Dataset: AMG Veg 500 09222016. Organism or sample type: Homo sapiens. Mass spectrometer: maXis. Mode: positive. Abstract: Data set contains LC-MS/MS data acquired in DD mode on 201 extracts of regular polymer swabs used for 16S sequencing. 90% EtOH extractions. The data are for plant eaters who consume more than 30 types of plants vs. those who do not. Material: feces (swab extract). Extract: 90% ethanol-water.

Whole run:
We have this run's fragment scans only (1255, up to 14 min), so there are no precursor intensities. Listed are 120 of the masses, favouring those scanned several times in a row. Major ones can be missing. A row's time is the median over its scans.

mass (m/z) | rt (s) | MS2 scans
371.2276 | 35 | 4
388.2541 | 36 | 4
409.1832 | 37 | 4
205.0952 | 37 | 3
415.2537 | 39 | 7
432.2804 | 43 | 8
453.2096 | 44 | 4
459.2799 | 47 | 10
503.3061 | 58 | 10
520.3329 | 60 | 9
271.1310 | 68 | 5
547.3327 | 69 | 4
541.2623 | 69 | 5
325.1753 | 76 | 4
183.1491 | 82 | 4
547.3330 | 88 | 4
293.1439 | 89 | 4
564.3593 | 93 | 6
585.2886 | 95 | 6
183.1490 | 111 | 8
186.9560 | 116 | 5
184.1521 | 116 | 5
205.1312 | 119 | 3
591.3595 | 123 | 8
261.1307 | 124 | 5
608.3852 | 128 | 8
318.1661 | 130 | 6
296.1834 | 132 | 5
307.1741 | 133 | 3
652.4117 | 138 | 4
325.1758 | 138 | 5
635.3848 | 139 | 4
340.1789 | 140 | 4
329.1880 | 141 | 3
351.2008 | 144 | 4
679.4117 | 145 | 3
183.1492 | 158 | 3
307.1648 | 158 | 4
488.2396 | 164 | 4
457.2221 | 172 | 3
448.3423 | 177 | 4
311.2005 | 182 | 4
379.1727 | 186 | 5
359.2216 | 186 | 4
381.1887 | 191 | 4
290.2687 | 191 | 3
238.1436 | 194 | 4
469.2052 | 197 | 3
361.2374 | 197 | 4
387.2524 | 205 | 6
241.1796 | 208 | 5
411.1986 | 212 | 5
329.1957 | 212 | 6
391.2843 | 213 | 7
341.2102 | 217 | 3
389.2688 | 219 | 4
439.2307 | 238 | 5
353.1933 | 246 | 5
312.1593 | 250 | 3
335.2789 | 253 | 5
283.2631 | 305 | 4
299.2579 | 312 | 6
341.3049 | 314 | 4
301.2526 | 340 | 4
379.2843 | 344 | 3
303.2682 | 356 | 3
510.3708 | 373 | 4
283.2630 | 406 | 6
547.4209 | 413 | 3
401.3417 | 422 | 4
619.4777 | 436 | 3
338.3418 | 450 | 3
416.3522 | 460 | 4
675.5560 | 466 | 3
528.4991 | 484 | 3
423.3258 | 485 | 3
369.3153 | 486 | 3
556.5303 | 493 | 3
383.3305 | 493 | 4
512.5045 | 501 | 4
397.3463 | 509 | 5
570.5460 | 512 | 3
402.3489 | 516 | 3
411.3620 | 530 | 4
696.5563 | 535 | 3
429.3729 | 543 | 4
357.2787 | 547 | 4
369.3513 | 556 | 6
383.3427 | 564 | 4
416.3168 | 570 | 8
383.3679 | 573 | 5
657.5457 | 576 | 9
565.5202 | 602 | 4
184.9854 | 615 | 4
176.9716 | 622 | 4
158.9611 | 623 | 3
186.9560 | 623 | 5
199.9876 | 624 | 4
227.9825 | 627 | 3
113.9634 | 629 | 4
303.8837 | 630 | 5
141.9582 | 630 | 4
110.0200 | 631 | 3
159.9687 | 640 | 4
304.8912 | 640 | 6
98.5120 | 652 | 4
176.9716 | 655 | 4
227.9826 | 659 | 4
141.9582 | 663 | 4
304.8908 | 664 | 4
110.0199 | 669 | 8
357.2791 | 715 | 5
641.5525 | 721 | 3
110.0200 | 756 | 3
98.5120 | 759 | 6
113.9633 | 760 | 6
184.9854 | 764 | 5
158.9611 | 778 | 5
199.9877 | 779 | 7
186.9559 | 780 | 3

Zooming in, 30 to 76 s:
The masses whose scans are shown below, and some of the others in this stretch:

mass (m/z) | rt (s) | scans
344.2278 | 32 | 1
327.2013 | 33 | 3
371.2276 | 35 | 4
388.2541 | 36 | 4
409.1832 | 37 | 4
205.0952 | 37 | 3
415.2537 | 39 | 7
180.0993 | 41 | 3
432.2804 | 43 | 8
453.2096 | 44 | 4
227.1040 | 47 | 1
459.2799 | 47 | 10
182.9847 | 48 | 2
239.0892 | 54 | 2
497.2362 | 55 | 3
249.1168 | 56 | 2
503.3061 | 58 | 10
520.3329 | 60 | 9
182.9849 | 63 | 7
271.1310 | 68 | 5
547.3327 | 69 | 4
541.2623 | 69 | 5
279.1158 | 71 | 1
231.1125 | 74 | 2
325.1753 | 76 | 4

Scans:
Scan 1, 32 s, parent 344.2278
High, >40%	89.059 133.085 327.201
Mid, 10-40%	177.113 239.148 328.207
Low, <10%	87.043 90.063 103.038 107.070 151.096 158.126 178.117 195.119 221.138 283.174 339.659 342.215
heptaethylene glycol, OCCOCCOCCOCCOCCOCCOCCO or a close isomer (C14H30O8, [M+NH4]+). Class: Organooxygen compounds.
Structure candidates for C14H30O8 [M+NH4]+, most likely first:
- heptaethylene glycol, OCCOCCOCCOCCOCCOCCOCCO 0.46
- something else 0.54
Annotated peaks:
- m/z 89.059 C4H9O2+
- m/z 103.038 C4H7O3+
- m/z 133.085 C6H13O3+
- m/z 151.096 C6H15O4+ (loss of C8H19NO4)
- m/z 239.148 C10H23O6+ (loss of C4H11NO2)
- m/z 283.174 C12H27O7+ (loss of C2H7NO)
- m/z 327.201 C14H31O8+ (loss of NH3)

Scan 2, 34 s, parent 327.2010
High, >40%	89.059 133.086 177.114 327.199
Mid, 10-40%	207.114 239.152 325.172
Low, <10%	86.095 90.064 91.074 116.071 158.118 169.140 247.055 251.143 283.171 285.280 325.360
Comes out with scan 1, and the two masses fit one molecule, C14H30O8, as [M+NH4]+ there and [M+H]+ here. C14H30O8, seen as [M+H]+; assigned to heptaethylene glycol, OCCOCCOCCOCCOCCOCCOCCO. Class: Organooxygen compounds.
Structure candidates for C14H30O8 [M+H]+, most likely first:
- heptaethylene glycol, OCCOCCOCCOCCOCCOCCOCCO 1.00
- something else 0.00
Annotated peaks:
- m/z 89.059 C4H9O2+ from *CCOCCO
- m/z 133.086 C6H13O3+ from *CCOCCOCCO
- m/z 327.199 precursor

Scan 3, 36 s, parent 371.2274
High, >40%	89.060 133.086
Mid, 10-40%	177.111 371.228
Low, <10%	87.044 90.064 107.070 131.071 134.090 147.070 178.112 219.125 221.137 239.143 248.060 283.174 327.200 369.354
Ion formula C16H35O9+; adduct and structure open. Class: Organooxygen compounds.
Annotated peaks:
- m/z 87.044 C4H7O2+
- m/z 89.060 C4H9O2+
- m/z 107.070 C4H11O3+
- m/z 133.086 C6H13O3+
- m/z 177.111 C8H17O4+ (loss of C8H18O5)
- m/z 327.200 C14H31O8+ (loss of C2H4O)
- m/z 371.228 precursor

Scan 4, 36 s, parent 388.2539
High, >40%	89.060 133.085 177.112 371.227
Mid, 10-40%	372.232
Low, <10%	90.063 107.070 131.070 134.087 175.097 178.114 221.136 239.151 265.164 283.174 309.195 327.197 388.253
C16H34O9, seen as [M+NH4]+; assigned to Octaethylene glycol, OCCOCCOCCOCCOCCOCCOCCOCCO. Class: Organooxygen compounds.
Structure candidates for C16H34O9 [M+NH4]+, most likely first:
- Octaethylene glycol, OCCOCCOCCOCCOCCOCCOCCOCCO 0.90
- something else 0.10
Annotated peaks:
- m/z 89.060 C4H9O2+ from *CCOCCO
- m/z 133.085 C6H13O3+ from *CCOCCOCCO
- m/z 177.112 C8H17O4+ from *CCOCCOCCOCCO
- m/z 283.174 C12H27O7+ from *OCCOCCOCCOCCOCCOCCO
- m/z 371.227 C16H35O9+ (loss of NH3)
- m/z 388.253 precursor

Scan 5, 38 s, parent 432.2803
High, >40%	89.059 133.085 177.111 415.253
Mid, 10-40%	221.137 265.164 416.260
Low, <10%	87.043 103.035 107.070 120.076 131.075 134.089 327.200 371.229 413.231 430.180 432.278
[M+NH4]+ of C18H38O10, probably Nonaethylene glycol, OCCOCCOCCOCCOCCOCCOCCOCCOCCO. Class: Organooxygen compounds.
Structure candidates for C18H38O10 [M+NH4]+, most likely first:
- Nonaethylene glycol, OCCOCCOCCOCCOCCOCCOCCOCCOCCO 0.84
- something else 0.16
Annotated peaks:
- m/z 87.043 C4H7O2+
- m/z 89.059 C4H9O2+ from *CCOCCO
- m/z 107.070 C4H11O3+ from *OCCOCCO
- m/z 133.085 C6H13O3+ from *CCOCCOCCO
- m/z 177.111 C8H17O4+ from *CCOCCOCCOCCO
- m/z 221.137 C10H21O5+ from *CCOCCOCCOCCOCCO
- m/z 415.253 C18H39O10+ (loss of NH3)
- m/z 432.278 precursor

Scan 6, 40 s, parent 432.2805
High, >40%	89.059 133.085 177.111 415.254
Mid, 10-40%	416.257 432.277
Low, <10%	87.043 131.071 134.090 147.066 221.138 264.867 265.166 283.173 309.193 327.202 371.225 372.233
[M+NH4]+ of C18H38O10, probably Nonaethylene glycol, OCCOCCOCCOCCOCCOCCOCCOCCOCCO. Class: Organooxygen compounds.
Structure candidates for C18H38O10 [M+NH4]+, most likely first:
- Nonaethylene glycol, OCCOCCOCCOCCOCCOCCOCCOCCOCCO 0.85
- something else 0.15
Annotated peaks:
- m/z 89.059 C4H9O2+ from *CCOCCO
- m/z 133.085 C6H13O3+ from *CCOCCOCCO
- m/z 221.138 C10H21O5+ from *CCOCCOCCOCCOCCO
- m/z 415.254 C18H39O10+ (loss of NH3)
- m/z 432.277 precursor

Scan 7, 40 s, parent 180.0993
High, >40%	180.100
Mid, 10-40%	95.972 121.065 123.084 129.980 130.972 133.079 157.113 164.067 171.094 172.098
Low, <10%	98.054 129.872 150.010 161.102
Tentative composition C8H15NNaO2+. Another ion of the same compound would help confirm this.

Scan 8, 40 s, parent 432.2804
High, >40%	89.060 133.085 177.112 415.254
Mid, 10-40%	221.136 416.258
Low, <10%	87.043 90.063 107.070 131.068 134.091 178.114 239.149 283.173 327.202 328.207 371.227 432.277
[M+NH4]+ of C18H38O10, probably Nonaethylene glycol, OCCOCCOCCOCCOCCOCCOCCOCCOCCO. Class: Organooxygen compounds.
Structure candidates for C18H38O10 [M+NH4]+, most likely first:
- Nonaethylene glycol, OCCOCCOCCOCCOCCOCCOCCOCCOCCO 0.85
- something else 0.15
Annotated peaks:
- m/z 89.060 C4H9O2+ from *CCOCCO
- m/z 133.085 C6H13O3+ from *CCOCCOCCO
- m/z 177.112 C8H17O4+ from *CCOCCOCCOCCO
- m/z 239.149 C10H23O6+ from *OCCOCCOCCOCCOCCO
- m/z 371.227 C16H35O9+ from *OCCOCCOCCOCCOCCOCCOCCOCCO
- m/z 415.254 C18H39O10+ (loss of NH3)
- m/z 432.277 precursor

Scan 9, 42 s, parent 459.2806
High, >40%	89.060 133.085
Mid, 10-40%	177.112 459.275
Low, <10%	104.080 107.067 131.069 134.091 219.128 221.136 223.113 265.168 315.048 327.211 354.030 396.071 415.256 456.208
[M+H]+ of C20H42O11, probably decaethylene glycol, OCCOCCOCCOCCOCCOCCOCCOCCOCCOCCO. A better scan would help confirm this.
Structure candidates for C20H42O11 [M+H]+, most likely first:
- decaethylene glycol, OCCOCCOCCOCCOCCOCCOCCOCCOCCOCCO 0.74
- something else 0.26
Annotated peaks:
- m/z 89.060 C4H9O2+ from *CCOCCO
- m/z 133.085 C6H13O3+ from *CCOCCOCCO
- m/z 177.112 C8H17O4+ from *CCOCCOCCOCCO
- m/z 459.275 precursor

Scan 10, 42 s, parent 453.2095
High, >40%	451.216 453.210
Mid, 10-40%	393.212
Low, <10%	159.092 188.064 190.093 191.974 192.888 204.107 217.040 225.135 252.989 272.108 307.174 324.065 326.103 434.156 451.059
Appears at about the same time as scan 5, and together they fit one molecule, C18H38O10, as [M+NH4]+ there and [M+K]+ here. That would make the ion C18H38KO10+.

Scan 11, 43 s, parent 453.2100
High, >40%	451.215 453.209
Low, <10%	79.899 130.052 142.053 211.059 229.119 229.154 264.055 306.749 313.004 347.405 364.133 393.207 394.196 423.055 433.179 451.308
Appears at about the same time as scan 5, and together they fit one molecule, C18H38O10, as [M+NH4]+ there and [M+K]+ here. The ion is then C18H38KO10+.

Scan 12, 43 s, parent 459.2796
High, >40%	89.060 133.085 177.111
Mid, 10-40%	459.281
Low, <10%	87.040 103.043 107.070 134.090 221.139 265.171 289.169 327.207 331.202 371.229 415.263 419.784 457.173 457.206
[M+H]+ of C20H42O11, probably decaethylene glycol, OCCOCCOCCOCCOCCOCCOCCOCCOCCOCCO. A better scan would help confirm this.
Structure candidates for C20H42O11 [M+H]+, most likely first:
- decaethylene glycol, OCCOCCOCCOCCOCCOCCOCCOCCOCCOCCO 0.77
- something else 0.23
Annotated peaks:
- m/z 89.060 C4H9O2+ from *CCOCCO
- m/z 107.070 C4H11O3+ from *OCCOCCO
- m/z 133.085 C6H13O3+ from *CCOCCOCCO
- m/z 177.111 C8H17O4+ from *CCOCCOCCOCCO
- m/z 459.281 precursor

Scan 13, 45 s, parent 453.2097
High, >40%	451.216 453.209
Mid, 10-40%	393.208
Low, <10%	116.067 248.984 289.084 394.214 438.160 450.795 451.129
Appears at about the same time as scan 5, and the two masses fit one molecule, C18H38O10, as [M+NH4]+ there and [M+K]+ here. So this ion is probably C18H38KO10+.

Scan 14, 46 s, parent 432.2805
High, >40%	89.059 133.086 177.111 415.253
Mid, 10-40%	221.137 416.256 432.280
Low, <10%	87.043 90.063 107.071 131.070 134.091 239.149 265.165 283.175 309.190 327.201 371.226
[M+NH4]+ of C18H38O10, probably Nonaethylene glycol, OCCOCCOCCOCCOCCOCCOCCOCCOCCO. Class: Organooxygen compounds.
Structure candidates for C18H38O10 [M+NH4]+, most likely first:
- Nonaethylene glycol, OCCOCCOCCOCCOCCOCCOCCOCCOCCO 0.86
- something else 0.14
Annotated peaks:
- m/z 87.043 C4H7O2+
- m/z 89.059 C4H9O2+ from *CCOCCO
- m/z 131.070 C6H11O3+
- m/z 133.086 C6H13O3+ from *CCOCCOCCO
- m/z 177.111 C8H17O4+ from *CCOCCOCCOCCO
- m/z 221.137 C10H21O5+ from *CCOCCOCCOCCOCCO
- m/z 327.201 C14H31O8+ from *OCCOCCOCCOCCOCCOCCOCCO
- m/z 371.226 C16H35O9+ from *OCCOCCOCCOCCOCCOCCOCCOCCO
- m/z 415.253 C18H39O10+ (loss of NH3)
- m/z 432.280 precursor

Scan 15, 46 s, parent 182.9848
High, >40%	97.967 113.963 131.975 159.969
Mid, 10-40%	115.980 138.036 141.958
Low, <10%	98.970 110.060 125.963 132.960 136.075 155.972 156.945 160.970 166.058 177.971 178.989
Likely inorganic or metal-containing ion.

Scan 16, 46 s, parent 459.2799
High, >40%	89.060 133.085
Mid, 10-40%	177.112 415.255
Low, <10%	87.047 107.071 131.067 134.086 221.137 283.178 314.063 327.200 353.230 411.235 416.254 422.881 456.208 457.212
[M+H]+ of C20H42O11, probably decaethylene glycol, OCCOCCOCCOCCOCCOCCOCCOCCOCCOCCO. Class: Organooxygen compounds.
Structure candidates for C20H42O11 [M+H]+, most likely first:
- decaethylene glycol, OCCOCCOCCOCCOCCOCCOCCOCCOCCOCCO 0.86
- something else 0.14
Annotated peaks:
- m/z 89.060 C4H9O2+ from *CCOCCO
- m/z 107.071 C4H11O3+ from *OCCOCCO
- m/z 133.085 C6H13O3+ from *CCOCCOCCO
- m/z 177.112 C8H17O4+ from *CCOCCOCCOCCO
- m/z 221.137 C10H21O5+ from *CCOCCOCCOCCOCCO

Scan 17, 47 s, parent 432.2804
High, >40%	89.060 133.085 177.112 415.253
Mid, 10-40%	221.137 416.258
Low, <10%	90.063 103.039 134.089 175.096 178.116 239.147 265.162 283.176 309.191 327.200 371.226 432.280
[M+NH4]+ of C18H38O10, probably Nonaethylene glycol, OCCOCCOCCOCCOCCOCCOCCOCCOCCO. Class: Organooxygen compounds.
Structure candidates for C18H38O10 [M+NH4]+, most likely first:
- Nonaethylene glycol, OCCOCCOCCOCCOCCOCCOCCOCCOCCO 0.87
- something else 0.13
Annotated peaks:
- m/z 89.060 C4H9O2+ from *CCOCCO
- m/z 133.085 C6H13O3+ from *CCOCCOCCO
- m/z 177.112 C8H17O4+ from *CCOCCOCCOCCO
- m/z 327.200 C14H31O8+ from *OCCOCCOCCOCCOCCOCCOCCO
- m/z 371.226 C16H35O9+ from *OCCOCCOCCOCCOCCOCCOCCOCCO
- m/z 415.253 C18H39O10+ (loss of NH3)
- m/z 432.280 precursor

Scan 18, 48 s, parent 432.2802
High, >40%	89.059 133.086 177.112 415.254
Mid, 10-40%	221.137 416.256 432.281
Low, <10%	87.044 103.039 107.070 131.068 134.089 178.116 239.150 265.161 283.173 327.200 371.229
[M+NH4]+ of C18H38O10, probably Nonaethylene glycol, OCCOCCOCCOCCOCCOCCOCCOCCOCCO. Class: Organooxygen compounds.
Structure candidates for C18H38O10 [M+NH4]+, most likely first:
- Nonaethylene glycol, OCCOCCOCCOCCOCCOCCOCCOCCOCCO 0.86
- something else 0.14
Annotated peaks:
- m/z 87.044 C4H7O2+
- m/z 89.059 C4H9O2+ from *CCOCCO
- m/z 107.070 C4H11O3+ from *OCCOCCO
- m/z 133.086 C6H13O3+ from *CCOCCOCCO
- m/z 177.112 C8H17O4+ from *CCOCCOCCOCCO
- m/z 327.200 C14H31O8+ from *OCCOCCOCCOCCOCCOCCOCCO
- m/z 415.254 C18H39O10+ (loss of NH3)
- m/z 432.281 precursor

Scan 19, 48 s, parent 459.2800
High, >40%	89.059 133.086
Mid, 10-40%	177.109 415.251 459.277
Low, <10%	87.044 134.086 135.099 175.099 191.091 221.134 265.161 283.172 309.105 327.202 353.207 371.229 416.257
[M+H]+ of C20H42O11, probably decaethylene glycol, OCCOCCOCCOCCOCCOCCOCCOCCOCCOCCO. A better scan would help confirm this.
Structure candidates for C20H42O11 [M+H]+, most likely first:
- decaethylene glycol, OCCOCCOCCOCCOCCOCCOCCOCCOCCOCCO 0.74
- something else 0.26
Annotated peaks:
- m/z 87.044 C4H7O2+
- m/z 89.059 C4H9O2+ from *CCOCCO
- m/z 133.086 C6H13O3+ from *CCOCCOCCO
- m/z 191.091 C8H15O5+
- m/z 459.277 precursor

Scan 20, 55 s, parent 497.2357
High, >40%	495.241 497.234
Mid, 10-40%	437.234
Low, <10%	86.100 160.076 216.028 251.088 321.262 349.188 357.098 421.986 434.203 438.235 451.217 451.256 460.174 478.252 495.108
Ion formula C20H42KO11+; adduct and structure open. Another ion of the same compound would help confirm this.

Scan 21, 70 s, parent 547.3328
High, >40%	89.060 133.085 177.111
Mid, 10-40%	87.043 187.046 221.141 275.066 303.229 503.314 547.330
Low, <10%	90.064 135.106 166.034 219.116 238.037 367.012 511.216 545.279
[M+H]+ of C24H50O13, probably dodecaethylene glycol, OCCOCCOCCOCCOCCOCCOCCOCCOCCOCCOCCOCCO. Class: Organooxygen compounds.
Structure candidates for C24H50O13 [M+H]+, most likely first:
- dodecaethylene glycol, OCCOCCOCCOCCOCCOCCOCCOCCOCCOCCOCCOCCO 0.83
- OCCOCCOCCOCCOCCOCCCCOCCOCCOCCOCCOCCOO 0.07
- something else 0.10
Annotated peaks:
- m/z 87.043 C4H7O2+
- m/z 89.060 C4H9O2+ from *CCOCCO
- m/z 133.085 C6H13O3+ from *CCOCCOCCO
- m/z 177.111 C8H17O4+ from *CCOCCOCCOCCO
- m/z 219.116 C17H15+
- m/z 547.330 precursor

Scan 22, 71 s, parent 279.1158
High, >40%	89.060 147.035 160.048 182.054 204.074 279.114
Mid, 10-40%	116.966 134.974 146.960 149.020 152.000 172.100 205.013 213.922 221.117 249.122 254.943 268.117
By mass alone: 89.060 C4H9O2+.

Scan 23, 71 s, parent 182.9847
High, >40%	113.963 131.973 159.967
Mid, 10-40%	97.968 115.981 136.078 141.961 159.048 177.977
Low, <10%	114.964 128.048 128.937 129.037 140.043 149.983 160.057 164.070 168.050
Likely inorganic or metal-containing ion.

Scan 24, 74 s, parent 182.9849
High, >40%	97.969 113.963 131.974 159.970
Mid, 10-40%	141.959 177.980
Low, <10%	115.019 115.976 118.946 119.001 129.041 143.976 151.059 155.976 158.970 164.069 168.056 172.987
Likely inorganic or metal-containing ion.

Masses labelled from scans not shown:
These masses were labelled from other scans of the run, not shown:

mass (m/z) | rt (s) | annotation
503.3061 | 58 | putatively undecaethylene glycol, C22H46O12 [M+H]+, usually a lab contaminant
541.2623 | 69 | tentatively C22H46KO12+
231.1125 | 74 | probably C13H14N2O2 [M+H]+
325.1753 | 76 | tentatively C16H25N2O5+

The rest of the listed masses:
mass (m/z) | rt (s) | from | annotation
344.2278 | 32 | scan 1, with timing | probably [M+NH4]+ of the molecule that gives 327.2013 (heptaethylene glycol), usually a lab contaminant
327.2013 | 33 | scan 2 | heptaethylene glycol, C14H30O8 [M+H]+, usually a lab contaminant
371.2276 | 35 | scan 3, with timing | probably [M+H]+ of the molecule that gives 388.2541 (Octaethylene glycol), usually a lab contaminant
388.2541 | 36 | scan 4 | Octaethylene glycol, C16H34O9 [M+NH4]+, usually a lab contaminant
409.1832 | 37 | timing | probably [M+K]+ of the molecule that gives 388.2541 (Octaethylene glycol), usually a lab contaminant
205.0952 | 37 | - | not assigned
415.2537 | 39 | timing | probably [M+H]+ of the molecule that gives 432.2804 (likely Nonaethylene glycol), usually a lab contaminant
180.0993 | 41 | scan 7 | tentatively C8H15NNaO2+
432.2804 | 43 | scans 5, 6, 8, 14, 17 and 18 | likely Nonaethylene glycol, C18H38O10 [M+NH4]+, usually a lab contaminant
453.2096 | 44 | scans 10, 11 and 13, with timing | probably [M+K]+ of the molecule that gives 432.2804 (likely Nonaethylene glycol), usually a lab contaminant
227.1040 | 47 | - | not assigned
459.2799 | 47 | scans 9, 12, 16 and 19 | likely decaethylene glycol, C20H42O11 [M+H]+, usually a lab contaminant
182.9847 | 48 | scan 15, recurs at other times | probably an inorganic or metal-containing ion (perhaps background, or a peak's tail)
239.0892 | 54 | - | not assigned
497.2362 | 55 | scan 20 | probably C20H42KO11+
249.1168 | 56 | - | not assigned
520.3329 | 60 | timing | probably [M+NH4]+ of the molecule that gives 503.3061 (putatively undecaethylene glycol), usually a lab contaminant
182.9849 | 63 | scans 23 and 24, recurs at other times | probably an inorganic or metal-containing ion (perhaps background, or a peak's tail)
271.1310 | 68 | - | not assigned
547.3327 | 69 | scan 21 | likely dodecaethylene glycol, C24H50O13 [M+H]+, usually a lab contaminant
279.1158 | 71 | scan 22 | not assigned

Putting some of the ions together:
- At 33 s, 2 masses probably come from one molecule, heptaethylene glycol (C14H30O8), usually a lab contaminant: 327.2013 [M+H]+ and 344.2278 [M+NH4]+.
- At 36 s, 3 masses probably come from one molecule, Octaethylene glycol (C16H34O9), usually a lab contaminant: 388.2541 [M+NH4]+, 371.2276 [M+H]+ and 409.1832 [M+K]+.
- At 43 s, 3 masses probably come from one molecule, likely Nonaethylene glycol (C18H38O10), usually a lab contaminant: 432.2804 [M+NH4]+, 415.2537 [M+H]+ and 453.2096 [M+K]+.
- At 58 s, 2 masses probably come from one molecule, putatively undecaethylene glycol (C22H46O12), usually a lab contaminant: 503.3061 [M+H]+ and 520.3329 [M+NH4]+.